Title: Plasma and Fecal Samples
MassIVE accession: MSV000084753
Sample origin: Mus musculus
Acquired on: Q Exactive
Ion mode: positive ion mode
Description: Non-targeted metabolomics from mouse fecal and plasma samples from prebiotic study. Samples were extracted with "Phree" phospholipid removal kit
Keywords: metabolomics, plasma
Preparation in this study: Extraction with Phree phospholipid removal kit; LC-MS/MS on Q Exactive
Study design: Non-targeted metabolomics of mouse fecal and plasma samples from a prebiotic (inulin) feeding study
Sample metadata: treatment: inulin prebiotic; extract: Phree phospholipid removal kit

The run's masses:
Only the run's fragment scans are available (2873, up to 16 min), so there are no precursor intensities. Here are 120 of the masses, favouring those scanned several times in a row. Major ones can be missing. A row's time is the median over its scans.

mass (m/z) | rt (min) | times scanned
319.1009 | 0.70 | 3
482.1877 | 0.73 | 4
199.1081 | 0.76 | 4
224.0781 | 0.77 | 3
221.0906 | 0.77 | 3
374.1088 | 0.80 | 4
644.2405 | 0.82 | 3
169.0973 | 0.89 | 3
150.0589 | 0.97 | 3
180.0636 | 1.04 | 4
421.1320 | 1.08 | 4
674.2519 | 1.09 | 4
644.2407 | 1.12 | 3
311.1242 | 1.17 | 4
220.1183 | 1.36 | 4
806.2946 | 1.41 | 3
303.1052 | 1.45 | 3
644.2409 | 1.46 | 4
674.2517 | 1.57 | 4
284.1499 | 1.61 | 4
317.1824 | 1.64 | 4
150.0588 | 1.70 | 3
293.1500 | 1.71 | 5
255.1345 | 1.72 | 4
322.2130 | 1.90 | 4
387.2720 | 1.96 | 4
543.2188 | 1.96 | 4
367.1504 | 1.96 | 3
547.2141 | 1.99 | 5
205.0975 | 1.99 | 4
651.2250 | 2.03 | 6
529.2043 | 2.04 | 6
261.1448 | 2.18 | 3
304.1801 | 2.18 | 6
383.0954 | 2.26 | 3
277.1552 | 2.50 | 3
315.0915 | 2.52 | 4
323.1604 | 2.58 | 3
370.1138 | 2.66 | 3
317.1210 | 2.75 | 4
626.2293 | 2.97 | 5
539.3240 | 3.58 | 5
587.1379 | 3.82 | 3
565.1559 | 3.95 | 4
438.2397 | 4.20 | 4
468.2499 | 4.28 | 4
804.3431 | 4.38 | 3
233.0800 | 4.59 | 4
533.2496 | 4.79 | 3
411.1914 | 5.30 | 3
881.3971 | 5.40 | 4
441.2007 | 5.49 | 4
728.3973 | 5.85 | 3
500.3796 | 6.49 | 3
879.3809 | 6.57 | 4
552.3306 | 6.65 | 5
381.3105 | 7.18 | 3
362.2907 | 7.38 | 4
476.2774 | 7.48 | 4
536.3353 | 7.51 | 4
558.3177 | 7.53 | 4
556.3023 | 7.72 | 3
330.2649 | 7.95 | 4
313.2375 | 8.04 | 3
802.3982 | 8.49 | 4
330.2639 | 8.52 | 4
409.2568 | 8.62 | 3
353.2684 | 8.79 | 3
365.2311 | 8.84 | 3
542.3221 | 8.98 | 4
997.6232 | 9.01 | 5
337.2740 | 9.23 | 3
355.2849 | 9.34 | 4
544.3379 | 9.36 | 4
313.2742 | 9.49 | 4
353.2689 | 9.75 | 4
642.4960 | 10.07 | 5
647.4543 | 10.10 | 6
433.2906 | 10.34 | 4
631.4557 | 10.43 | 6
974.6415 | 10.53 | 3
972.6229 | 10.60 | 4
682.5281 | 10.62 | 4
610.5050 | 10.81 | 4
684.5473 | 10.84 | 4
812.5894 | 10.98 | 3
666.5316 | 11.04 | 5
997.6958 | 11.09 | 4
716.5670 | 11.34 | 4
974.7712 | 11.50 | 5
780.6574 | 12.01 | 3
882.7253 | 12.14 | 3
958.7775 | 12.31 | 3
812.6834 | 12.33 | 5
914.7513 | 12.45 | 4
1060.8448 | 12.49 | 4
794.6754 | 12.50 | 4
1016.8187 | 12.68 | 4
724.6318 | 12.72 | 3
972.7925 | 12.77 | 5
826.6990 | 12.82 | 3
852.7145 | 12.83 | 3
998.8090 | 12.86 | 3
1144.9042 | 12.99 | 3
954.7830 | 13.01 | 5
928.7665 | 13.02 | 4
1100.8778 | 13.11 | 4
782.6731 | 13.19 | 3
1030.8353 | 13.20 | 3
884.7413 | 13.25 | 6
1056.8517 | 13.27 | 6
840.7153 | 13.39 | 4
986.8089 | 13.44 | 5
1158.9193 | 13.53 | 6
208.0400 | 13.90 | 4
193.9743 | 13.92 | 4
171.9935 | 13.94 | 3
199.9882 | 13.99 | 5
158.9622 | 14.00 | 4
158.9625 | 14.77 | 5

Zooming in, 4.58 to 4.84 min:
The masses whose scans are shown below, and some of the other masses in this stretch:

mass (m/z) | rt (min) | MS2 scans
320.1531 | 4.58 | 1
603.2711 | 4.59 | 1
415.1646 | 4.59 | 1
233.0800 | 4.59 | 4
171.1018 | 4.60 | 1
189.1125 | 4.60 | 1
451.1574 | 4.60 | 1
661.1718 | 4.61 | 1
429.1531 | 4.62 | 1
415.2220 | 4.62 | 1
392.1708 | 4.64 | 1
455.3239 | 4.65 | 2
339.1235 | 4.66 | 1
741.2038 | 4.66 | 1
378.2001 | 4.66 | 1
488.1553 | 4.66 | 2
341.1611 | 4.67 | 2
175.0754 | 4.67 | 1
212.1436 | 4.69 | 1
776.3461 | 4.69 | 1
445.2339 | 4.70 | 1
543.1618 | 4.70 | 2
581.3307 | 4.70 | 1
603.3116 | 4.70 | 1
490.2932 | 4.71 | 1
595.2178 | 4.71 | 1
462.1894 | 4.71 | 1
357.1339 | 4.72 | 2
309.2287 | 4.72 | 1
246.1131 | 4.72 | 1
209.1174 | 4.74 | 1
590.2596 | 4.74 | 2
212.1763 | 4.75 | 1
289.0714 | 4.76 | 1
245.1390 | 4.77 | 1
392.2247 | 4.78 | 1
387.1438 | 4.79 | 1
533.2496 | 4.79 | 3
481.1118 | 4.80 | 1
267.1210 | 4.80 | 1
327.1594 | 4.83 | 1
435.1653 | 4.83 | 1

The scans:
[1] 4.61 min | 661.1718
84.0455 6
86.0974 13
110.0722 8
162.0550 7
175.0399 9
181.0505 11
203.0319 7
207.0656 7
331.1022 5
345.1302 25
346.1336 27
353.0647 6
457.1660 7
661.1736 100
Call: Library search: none. No formula scored well. Fragments with one fitting formula: 86.0974 C5H12N+.

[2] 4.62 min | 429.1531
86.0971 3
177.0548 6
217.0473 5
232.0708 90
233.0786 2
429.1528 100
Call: [M+Na]+ of C21H26O8; best candidate, uncertain: COc1cc(C(O)C(CO)Oc2c(OC)cc(C=CCO)cc2OC)ccc1O.
Structure candidates for C21H26O8 [M+Na]+, most likely first:
COc1cc(C(O)C(CO)Oc2c(OC)cc(C=CCO)cc2OC)ccc1O (58%)
COc1ccc(C(O)C(CO)Oc2c(OC)cc(C=CCO)cc2OC)cc1O (4%)
other (38%)
Peak assignments:
m/z 429.1528 precursor
m/z 232.0708 C11H13NaO4+•
m/z 217.0473 C10H10NaO4+
m/z 177.0548 C10H9O3+

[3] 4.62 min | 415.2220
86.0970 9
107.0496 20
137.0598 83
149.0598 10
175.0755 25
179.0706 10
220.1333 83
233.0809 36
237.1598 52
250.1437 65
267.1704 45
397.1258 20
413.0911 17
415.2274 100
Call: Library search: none. Formula candidates: C23H31N2O5+, score 0.35. Fragments with one fitting formula: 107.0496 C7H7O+, 86.0970 C5H12N+.

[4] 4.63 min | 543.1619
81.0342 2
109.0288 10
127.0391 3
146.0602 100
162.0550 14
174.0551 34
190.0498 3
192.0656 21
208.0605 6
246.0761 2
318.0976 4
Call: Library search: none. Formula candidates: C26H27N2O11+, score 0.27. Fragments with one fitting formula: 109.0288 C6H5O2+.

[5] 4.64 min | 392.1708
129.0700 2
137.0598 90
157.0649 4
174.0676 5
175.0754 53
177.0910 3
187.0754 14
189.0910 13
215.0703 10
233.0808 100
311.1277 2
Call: Formula C20H22O7, ion [M+NH4]+. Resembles Nortrachelogenin (COc1cc(CC2COC(=O)C2(O)Cc2ccc(O)c(OC)c2)ccc1O) but not peak for peak; possibly an isomer.
Peak assignments:
m/z 311.1277 C19H19O4+
m/z 233.0808 C13H13O4+
m/z 189.0910 C12H13O2+
m/z 187.0754 C12H11O2+
m/z 175.0754 C11H11O2+
m/z 157.0649 C11H9O+
m/z 137.0598 C8H9O2+
m/z 129.0700 C10H9+

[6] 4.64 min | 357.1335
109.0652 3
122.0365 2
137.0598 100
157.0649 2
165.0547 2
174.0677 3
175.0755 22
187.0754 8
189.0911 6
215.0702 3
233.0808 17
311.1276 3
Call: The ion is C20H21O6+.
Peak assignments:
m/z 233.0808 C13H13O4+
m/z 189.0911 C12H13O2+
m/z 187.0754 C12H11O2+
m/z 175.0755 C11H11O2+
m/z 137.0598 C8H9O2+

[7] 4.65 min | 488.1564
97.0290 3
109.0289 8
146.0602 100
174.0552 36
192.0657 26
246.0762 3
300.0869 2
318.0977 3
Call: Ion formula probably C24H26NO10+.
Peak assignments:
m/z 192.0657 C10H10NO3+
m/z 174.0552 C10H8NO2+
m/z 146.0602 C9H8NO+
m/z 109.0289 C6H5O2+

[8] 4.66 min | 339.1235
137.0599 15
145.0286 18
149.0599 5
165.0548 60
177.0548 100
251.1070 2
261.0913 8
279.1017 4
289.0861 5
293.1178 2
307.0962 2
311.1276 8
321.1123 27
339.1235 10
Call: The ion is C20H19O5+.
Peak assignments:
m/z 339.1235 precursor
m/z 321.1123 C20H17O4+ (loss of H2O)
m/z 311.1276 C19H19O4+ (loss of CO)
m/z 289.0861 C19H13O3+
m/z 279.1017 C18H15O3+ (loss of C2H4O2)
m/z 261.0913 C18H13O2+ (loss of C2H6O3)
m/z 177.0548 C10H9O3+
m/z 165.0548 C9H9O3+
m/z 149.0599 C9H9O2+
m/z 145.0286 C9H5O2+
m/z 137.0599 C8H9O2+

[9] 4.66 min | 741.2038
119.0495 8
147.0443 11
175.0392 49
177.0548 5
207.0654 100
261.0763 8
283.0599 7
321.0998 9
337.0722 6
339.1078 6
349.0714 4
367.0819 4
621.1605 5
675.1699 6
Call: Ion formula probably C36H37O17+.
Peak assignments:
m/z 675.1699 C35H31O14+
m/z 621.1605 C32H29O13+
m/z 367.0819 C20H15O7+
m/z 349.0714 C20H13O6+
m/z 339.1078 C16H19O8+
m/z 337.0722 C19H13O6+
m/z 283.0599 C16H11O5+
m/z 261.0763 C14H13O5+
m/z 207.0654 C11H11O4+
m/z 177.0548 C10H9O3+
m/z 175.0392 C10H7O3+
m/z 147.0443 C9H7O2+
m/z 119.0495 C8H7O+

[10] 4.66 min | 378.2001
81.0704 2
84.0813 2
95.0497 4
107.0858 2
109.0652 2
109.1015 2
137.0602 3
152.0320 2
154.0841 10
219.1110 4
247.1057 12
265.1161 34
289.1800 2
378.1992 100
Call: Ion formula probably C17H29N3NaO5+.
Peak assignments:
m/z 378.1992 precursor
m/z 265.1161 C11H18N2NaO4+
m/z 247.1057 C11H16N2NaO3+
m/z 219.1110 C10H16N2NaO2+
m/z 154.0841 C6H13NNaO2+
m/z 152.0320 C5H7NNaO3+
m/z 137.0602 C8H9O2+
m/z 109.1015 C8H13+
m/z 109.0652 C7H9O+
m/z 107.0858 C8H11+
m/z 95.0497 C6H7O+
m/z 84.0813 C5H10N+
m/z 81.0704 C6H9+

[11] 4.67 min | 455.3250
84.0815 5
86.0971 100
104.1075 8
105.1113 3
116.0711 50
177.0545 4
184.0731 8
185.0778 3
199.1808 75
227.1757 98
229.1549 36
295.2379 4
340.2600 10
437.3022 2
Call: Ion C23H43N4O5+, likely [M+H]+ of C23H42N4O5; structure open.
Peak assignments:
m/z 340.2600 C18H34N3O3+
m/z 295.2379 C17H31N2O2+
m/z 229.1549 C11H21N2O3+
m/z 227.1757 C12H23N2O2+
m/z 199.1808 C11H23N2O+
m/z 177.0545 C10H9O3+
m/z 116.0711 C5H10NO2+
m/z 104.1075 C5H14NO+
m/z 86.0971 C5H12N+
m/z 84.0815 C5H10N+

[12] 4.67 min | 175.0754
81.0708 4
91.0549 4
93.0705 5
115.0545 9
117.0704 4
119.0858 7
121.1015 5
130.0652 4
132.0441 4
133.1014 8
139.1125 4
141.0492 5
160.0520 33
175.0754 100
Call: The ion is C11H11O2+.
Peak assignments:
m/z 175.0754 precursor
m/z 160.0520 C10H8O2+•
m/z 119.0858 C9H11+ (loss of C2O2)
m/z 117.0704 C9H9+ (loss of C2H2O2)
m/z 115.0545 C9H7+ (loss of C2H4O2)
m/z 93.0705 C7H9+ (loss of C4H2O2)
m/z 91.0549 C7H7+ (loss of C4H4O2)

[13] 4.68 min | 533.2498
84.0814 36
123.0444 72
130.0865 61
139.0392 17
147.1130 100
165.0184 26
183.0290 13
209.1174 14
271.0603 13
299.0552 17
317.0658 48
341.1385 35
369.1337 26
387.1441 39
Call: Ion C27H37N2O9+, likely [M+H]+ of C27H36N2O9; structure open.
Peak assignments:
m/z 387.1441 C21H23O7+
m/z 369.1337 C21H21O6+
m/z 341.1385 C20H21O5+
m/z 317.0658 C16H13O7+
m/z 299.0552 C16H11O6+
m/z 271.0603 C15H11O5+
m/z 209.1174 C12H17O3+
m/z 183.0290 C8H7O5+
m/z 165.0184 C8H5O4+
m/z 147.1130 C6H15N2O2+
m/z 139.0392 C7H7O3+
m/z 130.0865 C6H12NO2+
m/z 123.0444 C7H7O2+
m/z 84.0814 C5H10N+

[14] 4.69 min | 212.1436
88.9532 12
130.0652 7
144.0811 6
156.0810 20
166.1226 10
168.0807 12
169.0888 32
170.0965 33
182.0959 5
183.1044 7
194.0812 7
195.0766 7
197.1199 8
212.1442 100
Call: The ion is C15H18N+.
Peak assignments:
m/z 212.1442 precursor
m/z 197.1199 C14H15N+•
m/z 183.1044 C13H13N+•
m/z 182.0959 C13H12N+ (loss of C2H6)
m/z 170.0965 C12H12N+ (loss of C3H6)
m/z 169.0888 C12H11N+•
m/z 168.0807 C12H10N+ (loss of C3H8)
m/z 156.0810 C11H10N+ (loss of C4H8)
m/z 144.0811 C10H10N+ (loss of C5H8)
m/z 130.0652 C9H8N+ (loss of C6H10)

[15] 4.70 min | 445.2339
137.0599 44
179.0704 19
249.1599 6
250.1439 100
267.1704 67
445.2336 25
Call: [M+H]+ of C24H32N2O6; best candidate, uncertain: JBIR-94, COc1cc(CCC(=O)NCCCCNC(=O)CCc2ccc(O)c(OC)c2)ccc1O. Class: Phenols.
Structure candidates for C24H32N2O6 [M+H]+, most likely first:
JBIR-94, COc1cc(CCC(=O)NCCCCNC(=O)CCc2ccc(O)c(OC)c2)ccc1O (68%)
other (32%)
Peak assignments:
m/z 445.2336 precursor
m/z 267.1704 C14H23N2O3+
m/z 250.1439 C14H20NO3+
m/z 249.1599 C14H21N2O2+
m/z 179.0704 C10H11O3+
m/z 137.0599 C8H9O2+

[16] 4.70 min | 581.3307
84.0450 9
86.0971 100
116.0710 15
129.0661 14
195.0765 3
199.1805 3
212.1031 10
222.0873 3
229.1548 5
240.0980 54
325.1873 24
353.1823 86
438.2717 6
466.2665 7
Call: Ion C27H45N6O8+, likely [M+H]+ of C27H44N6O8; structure open.
Peak assignments:
m/z 466.2665 C22H36N5O6+
m/z 438.2717 C21H36N5O5+
m/z 353.1823 C16H25N4O5+
m/z 240.0980 C10H14N3O4+
m/z 229.1548 C11H21N2O3+
m/z 212.1031 C9H14N3O3+
m/z 129.0661 C5H9N2O2+
m/z 116.0710 C5H10NO2+
m/z 86.0971 C5H12N+
m/z 84.0450 C4H6NO+

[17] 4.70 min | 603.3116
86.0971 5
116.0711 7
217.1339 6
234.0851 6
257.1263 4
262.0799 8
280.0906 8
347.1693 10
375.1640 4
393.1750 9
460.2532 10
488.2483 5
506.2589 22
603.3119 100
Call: Appears at about the same time as scan 16, and the two masses fit one molecule, C27H44N6O8, as [M+H]+ there and [M+Na]+ here. The ion is then C27H44N6NaO8+.
Structure candidates for C27H44N6O8 [M+Na]+, most likely first:
CC(C)CC(NC(=O)C(CC(N)=O)NC(=O)C1CCCN1C=O)C(=O)NC(CC(C)C)C(=O)N1CCCC1C(=O)O (in silico) (11%)
other (89%)
Peak assignments:
m/z 603.3119 precursor
m/z 506.2589 C22H37N5NaO7+ (loss of C5H7NO)
m/z 488.2483 C22H35N5NaO6+
m/z 460.2532 C21H35N5NaO5+
m/z 217.1339 C13H17N2O+
m/z 116.0711 C5H10NO2+
m/z 86.0971 C5H12N+

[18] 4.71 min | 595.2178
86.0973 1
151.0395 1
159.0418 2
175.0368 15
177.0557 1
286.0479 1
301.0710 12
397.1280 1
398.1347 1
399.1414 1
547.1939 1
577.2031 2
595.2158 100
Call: Ion C30H36NaO11+, likely [M+Na]+ of C30H36O11; structure open. This ion alone may not settle the call.
Peak assignments:
m/z 595.2158 precursor
m/z 577.2031 C30H34NaO10+ (loss of H2O)
m/z 547.1939 C29H32NaO9+ (loss of CH4O2)
m/z 301.0710 C16H13O6+
m/z 175.0368 C8H8NaO3+
m/z 159.0418 C8H8NaO2+

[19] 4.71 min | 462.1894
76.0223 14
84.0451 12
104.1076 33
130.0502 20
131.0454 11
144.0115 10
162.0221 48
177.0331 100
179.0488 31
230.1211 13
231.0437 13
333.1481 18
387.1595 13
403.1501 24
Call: Ion C19H32N3O8S+, likely [M+H]+ of C19H31N3O8S; structure open. Class: Carboxylic acids and derivatives.
Peak assignments:
m/z 387.1595 C17H27N2O6S+ (loss of C2H5NO2)
m/z 333.1481 C14H25N2O5S+
m/z 230.1211 C11H20NO2S+
m/z 162.0221 C5H8NO3S+
m/z 144.0115 C5H6NO2S+
m/z 131.0454 C4H7N2O3+
m/z 130.0502 C5H8NO3+
m/z 104.1076 C5H14NO+
m/z 84.0451 C4H6NO+
m/z 76.0223 C2H6NS+

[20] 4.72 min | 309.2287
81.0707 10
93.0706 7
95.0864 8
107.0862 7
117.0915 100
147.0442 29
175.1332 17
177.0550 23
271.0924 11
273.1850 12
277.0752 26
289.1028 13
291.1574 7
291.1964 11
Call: Ion C15H33O6+, likely [M+H]+ of C15H32O6; structure open. This scan alone may not settle the call.
Structure candidates for C15H32O6 [M+H]+, most likely first:
PPG (5), CC(O)COC(C)COC(C)COC(C)COC(C)CO (24%)
OCCCOCCCOCCCOCCCOCCCO (5%)
CC(O)COCC(C)OC(C)COCC(C)OC(C)CO (3%)
other (68%)
Peak assignments:
m/z 175.1332 C9H19O3+
m/z 117.0915 C6H13O2+
m/z 107.0862 C8H11+
m/z 95.0864 C7H11+
m/z 93.0706 C7H9+
m/z 81.0707 C6H9+

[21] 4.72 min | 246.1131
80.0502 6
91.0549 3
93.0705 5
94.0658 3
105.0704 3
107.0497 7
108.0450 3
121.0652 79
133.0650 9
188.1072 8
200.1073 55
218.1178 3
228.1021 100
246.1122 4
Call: The ion is C14H16NO3+.
Peak assignments:
m/z 246.1122 precursor
m/z 228.1021 C14H14NO2+ (loss of H2O)
m/z 200.1073 C13H14NO+ (loss of CH2O2)
m/z 188.1072 C12H14NO+ (loss of C2H2O2)
m/z 133.0650 C9H9O+
m/z 121.0652 C8H9O+
m/z 107.0497 C7H7O+
m/z 93.0705 C7H9+
m/z 80.0502 C5H6N+

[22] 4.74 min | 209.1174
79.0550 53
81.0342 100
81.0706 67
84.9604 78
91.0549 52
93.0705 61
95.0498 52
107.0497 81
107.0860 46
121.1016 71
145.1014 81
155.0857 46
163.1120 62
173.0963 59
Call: The ion is C12H17O3+.
Peak assignments:
m/z 173.0963 C12H13O+ (loss of 2 H2O)
m/z 163.1120 C11H15O+ (loss of CH2O2)
m/z 155.0857 C12H11+ (loss of 3 H2O)
m/z 145.1014 C11H13+ (loss of CH2O2 + H2O)
m/z 121.1016 C9H13+ (loss of C3H4O3)
m/z 107.0860 C8H11+
m/z 107.0497 C7H7O+
m/z 95.0498 C6H7O+
m/z 93.0705 C7H9+
m/z 91.0549 C7H7+
m/z 81.0706 C6H9+
m/z 81.0342 C5H5O+
m/z 79.0550 C6H7+

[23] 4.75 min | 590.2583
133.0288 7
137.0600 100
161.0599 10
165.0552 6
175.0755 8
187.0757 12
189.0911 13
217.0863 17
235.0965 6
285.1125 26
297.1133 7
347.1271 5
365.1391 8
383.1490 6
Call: Ion C30H40NO11+, likely [M+NH4]+ of C30H36O11; structure open.
Peak assignments:
m/z 383.1490 C22H23O6+
m/z 365.1391 C22H21O5+
m/z 297.1133 C18H17O4+
m/z 285.1125 C17H17O4+
m/z 235.0965 C13H15O4+
m/z 217.0863 C13H13O3+
m/z 189.0911 C12H13O2+
m/z 187.0757 C12H11O2+
m/z 175.0755 C11H11O2+
m/z 165.0552 C9H9O3+
m/z 161.0599 C10H9O2+
m/z 137.0600 C8H9O2+
m/z 133.0288 C8H5O2+

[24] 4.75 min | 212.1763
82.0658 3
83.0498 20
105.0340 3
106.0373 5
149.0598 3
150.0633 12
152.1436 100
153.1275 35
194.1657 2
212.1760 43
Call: Ion formula probably C11H22N3O+.
Structure candidates for C11H21N3O [M+H]+, most likely first:
6-epi-monanchorin, CCCCCC1OC2CCC1NC(=N)N2 (14%)
5-pentyl-9-oxa-2,4-diazabicyclo[4.2.1]non-2-en-3-amine, CCCCCC1N=C(N)NC2CCC1O2 (4%)
other (82%)
Peak assignments:
m/z 212.1760 precursor
m/z 153.1275 C10H17O+ (loss of CH5N3)
m/z 152.1436 C10H18N+ (loss of CH4N2O)
m/z 83.0498 C5H7O+

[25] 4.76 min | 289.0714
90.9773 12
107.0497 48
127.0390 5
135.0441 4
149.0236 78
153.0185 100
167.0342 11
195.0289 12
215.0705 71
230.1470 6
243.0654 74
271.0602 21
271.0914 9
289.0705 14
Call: Neutral formula C15H12O6 ([M+H]+); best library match Dihydrokaempferol, SMILES O=C1c2c(O)cc(O)cc2OC(c2ccc(O)cc2)C1O.
Peak assignments:
m/z 289.0705 precursor
m/z 271.0602 C15H11O5+ (loss of H2O)
m/z 243.0654 C14H11O4+ (loss of CH2O2)
m/z 215.0705 C13H11O3+ (loss of C2H2O3)
m/z 195.0289 C9H7O5+ from *C1Oc2cc(O)cc(O)c2C(=O)C1O
m/z 167.0342 C8H7O4+
m/z 153.0185 C7H5O4+
m/z 149.0236 C8H5O3+
m/z 135.0441 C8H7O2+
m/z 107.0497 C7H7O+

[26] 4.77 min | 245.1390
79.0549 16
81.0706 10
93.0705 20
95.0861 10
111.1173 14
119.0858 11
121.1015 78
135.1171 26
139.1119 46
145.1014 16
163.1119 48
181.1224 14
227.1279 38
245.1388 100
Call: Ion C12H21O5+, likely [M+H]+ of C12H20O5; structure open.
Structure candidates for C12H20O5 [M+H]+, most likely first:
Pandangolide 1a, CC1CCCCCC(O)C(=O)C(O)CC(=O)O1 (5%)
6-[5-(carboxymethyl)oxolan-2-yl]hexanoic acid, O=C(O)CCCCCC1CCC(CC(=O)O)O1 (5%)
O=C(O)CCCCCCCC1OC(=O)CC1O (3%)
other (87%)
Peak assignments:
m/z 245.1388 precursor
m/z 227.1279 C12H19O4+ (loss of H2O)
m/z 181.1224 C11H17O2+ (loss of CH2O2 + H2O)
m/z 163.1119 C11H15O+
m/z 145.1014 C11H13+
m/z 139.1119 C9H15O+
m/z 135.1171 C10H15+
m/z 121.1015 C9H13+
m/z 119.0858 C9H11+
m/z 111.1173 C8H15+
m/z 95.0861 C7H11+
m/z 93.0705 C7H9+
m/z 81.0706 C6H9+
m/z 79.0549 C6H7+

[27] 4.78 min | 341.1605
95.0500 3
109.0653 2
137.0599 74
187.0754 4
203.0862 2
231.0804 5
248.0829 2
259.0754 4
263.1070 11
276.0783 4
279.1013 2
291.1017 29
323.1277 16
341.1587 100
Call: Likely metal adduct ion.

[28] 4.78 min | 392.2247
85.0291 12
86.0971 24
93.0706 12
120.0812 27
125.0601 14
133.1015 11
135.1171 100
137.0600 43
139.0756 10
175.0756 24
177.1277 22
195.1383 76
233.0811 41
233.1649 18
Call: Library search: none. No formula scored well. Fragments with one fitting formula: 135.1171 C10H15+, 133.1015 C10H13+, 125.0601 C7H9O2+, 120.0812 C8H10N+, 93.0706 C7H9+, 86.0971 C5H12N+, 85.0291 C4H5O2+.

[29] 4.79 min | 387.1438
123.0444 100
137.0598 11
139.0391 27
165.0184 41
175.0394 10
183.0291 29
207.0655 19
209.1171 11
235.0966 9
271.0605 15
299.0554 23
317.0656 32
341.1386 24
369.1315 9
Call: Ion formula probably C21H23O7+.
Peak assignments:
m/z 341.1386 C20H21O5+ (loss of CH2O2)
m/z 317.0656 C16H13O7+ (loss of C5H10)
m/z 299.0554 C16H11O6+ (loss of C5H12O)
m/z 271.0605 C15H11O5+
m/z 235.0966 C13H15O4+
m/z 209.1171 C12H17O3+
m/z 207.0655 C11H11O4+
m/z 183.0291 C8H7O5+
m/z 175.0394 C10H7O3+
m/z 165.0184 C8H5O4+
m/z 139.0391 C7H7O3+
m/z 137.0598 C8H9O2+
m/z 123.0444 C7H7O2+

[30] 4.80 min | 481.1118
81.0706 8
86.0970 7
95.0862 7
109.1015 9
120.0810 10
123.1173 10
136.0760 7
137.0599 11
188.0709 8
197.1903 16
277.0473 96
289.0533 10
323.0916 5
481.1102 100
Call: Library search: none. No formula scored well. Fragments with one fitting formula: 136.0760 C8H10NO+, 123.1173 C9H15+, 120.0810 C8H10N+, 109.1015 C8H13+, 95.0862 C7H11+, 86.0970 C5H12N+, 81.0706 C6H9+.

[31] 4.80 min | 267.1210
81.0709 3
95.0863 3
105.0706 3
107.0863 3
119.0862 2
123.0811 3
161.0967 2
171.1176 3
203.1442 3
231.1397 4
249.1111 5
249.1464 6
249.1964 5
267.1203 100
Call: Elutes with scan 26, and together they fit one molecule, C12H20O5, as [M+H]+ there and [M+Na]+ here. From this scan alone: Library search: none. No formula scored well. Mass differences fit H2O to 249.1111. Fragments with one fitting formula: 123.0811 C8H11O+, 107.0863 C8H11+, 105.0706 C8H9+, 95.0863 C7H11+, 81.0709 C6H9+.

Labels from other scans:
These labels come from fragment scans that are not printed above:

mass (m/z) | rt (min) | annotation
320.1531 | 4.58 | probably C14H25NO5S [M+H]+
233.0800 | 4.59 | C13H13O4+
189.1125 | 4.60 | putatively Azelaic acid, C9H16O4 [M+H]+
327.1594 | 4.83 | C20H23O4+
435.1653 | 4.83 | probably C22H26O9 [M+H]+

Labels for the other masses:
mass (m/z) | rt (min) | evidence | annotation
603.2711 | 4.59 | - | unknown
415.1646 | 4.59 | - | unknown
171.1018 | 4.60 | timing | probably [M+H-H2O]+ of the molecule that gives 189.1125 (putatively Azelaic acid)
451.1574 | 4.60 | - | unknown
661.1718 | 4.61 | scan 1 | unknown
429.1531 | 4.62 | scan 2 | tentatively COc1cc(C(O)C(CO)Oc2c(OC)cc(C=CCO)cc2OC)ccc1O, C21H26O8 [M+Na]+
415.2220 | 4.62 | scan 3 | unknown
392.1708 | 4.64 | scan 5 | tentatively Nortrachelogenin or an isomer, C20H22O7 [M+NH4]+
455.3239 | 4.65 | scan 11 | probably C23H42N4O5 [M+H]+
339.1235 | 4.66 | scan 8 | C20H19O5+
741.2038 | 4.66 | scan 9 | tentatively C36H37O17+
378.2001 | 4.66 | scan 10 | tentatively C17H29N3NaO5+
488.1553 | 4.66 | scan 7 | tentatively C24H26NO10+
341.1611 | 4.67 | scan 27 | probably a metal adduct ion
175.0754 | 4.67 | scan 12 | C11H11O2+
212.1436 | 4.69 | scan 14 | C15H18N+
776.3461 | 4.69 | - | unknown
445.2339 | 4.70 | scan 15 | tentatively JBIR-94, C24H32N2O6 [M+H]+
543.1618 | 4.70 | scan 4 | unknown
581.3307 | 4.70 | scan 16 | probably C27H44N6O8 [M+H]+
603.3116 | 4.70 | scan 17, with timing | probably [M+Na]+ of the molecule that gives 581.3307 (C27H44N6O8)
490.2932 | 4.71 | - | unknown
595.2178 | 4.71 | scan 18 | probably C30H36O11 [M+Na]+
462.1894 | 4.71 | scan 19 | probably C19H31N3O8S [M+H]+
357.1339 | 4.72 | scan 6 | C20H21O6+
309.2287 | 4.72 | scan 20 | probably C15H32O6 [M+H]+
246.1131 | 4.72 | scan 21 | C14H16NO3+
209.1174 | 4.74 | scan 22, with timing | probably [M+H-2H2O]+ of the molecule that gives 245.1390 (C12H20O5)
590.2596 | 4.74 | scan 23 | probably C30H36O11 [M+NH4]+
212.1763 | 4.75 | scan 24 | tentatively C11H22N3O+
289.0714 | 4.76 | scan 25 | putatively Dihydrokaempferol, C15H12O6 [M+H]+
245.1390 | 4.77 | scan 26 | probably C12H20O5 [M+H]+
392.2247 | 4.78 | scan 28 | unknown
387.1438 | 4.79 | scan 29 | tentatively C21H23O7+
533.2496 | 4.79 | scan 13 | probably C27H36N2O9 [M+H]+
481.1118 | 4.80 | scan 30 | unknown
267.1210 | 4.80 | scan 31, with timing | probably [M+Na]+ of the molecule that gives 245.1390 (C12H20O5)

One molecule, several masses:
- At 4.60 min, 2 masses probably come from one molecule, putatively Azelaic acid (C9H16O4): 189.1125 [M+H]+ and 171.1018 [M+H-H2O]+.
- At 4.70 min, 2 masses probably come from one molecule, C27H44N6O8: 581.3307 [M+H]+ and 603.3116 [M+Na]+.
- At 4.77 min, 3 masses probably come from one molecule, C12H20O5: 245.1390 [M+H]+, 267.1210 [M+Na]+ and 209.1174 [M+H-2H2O]+.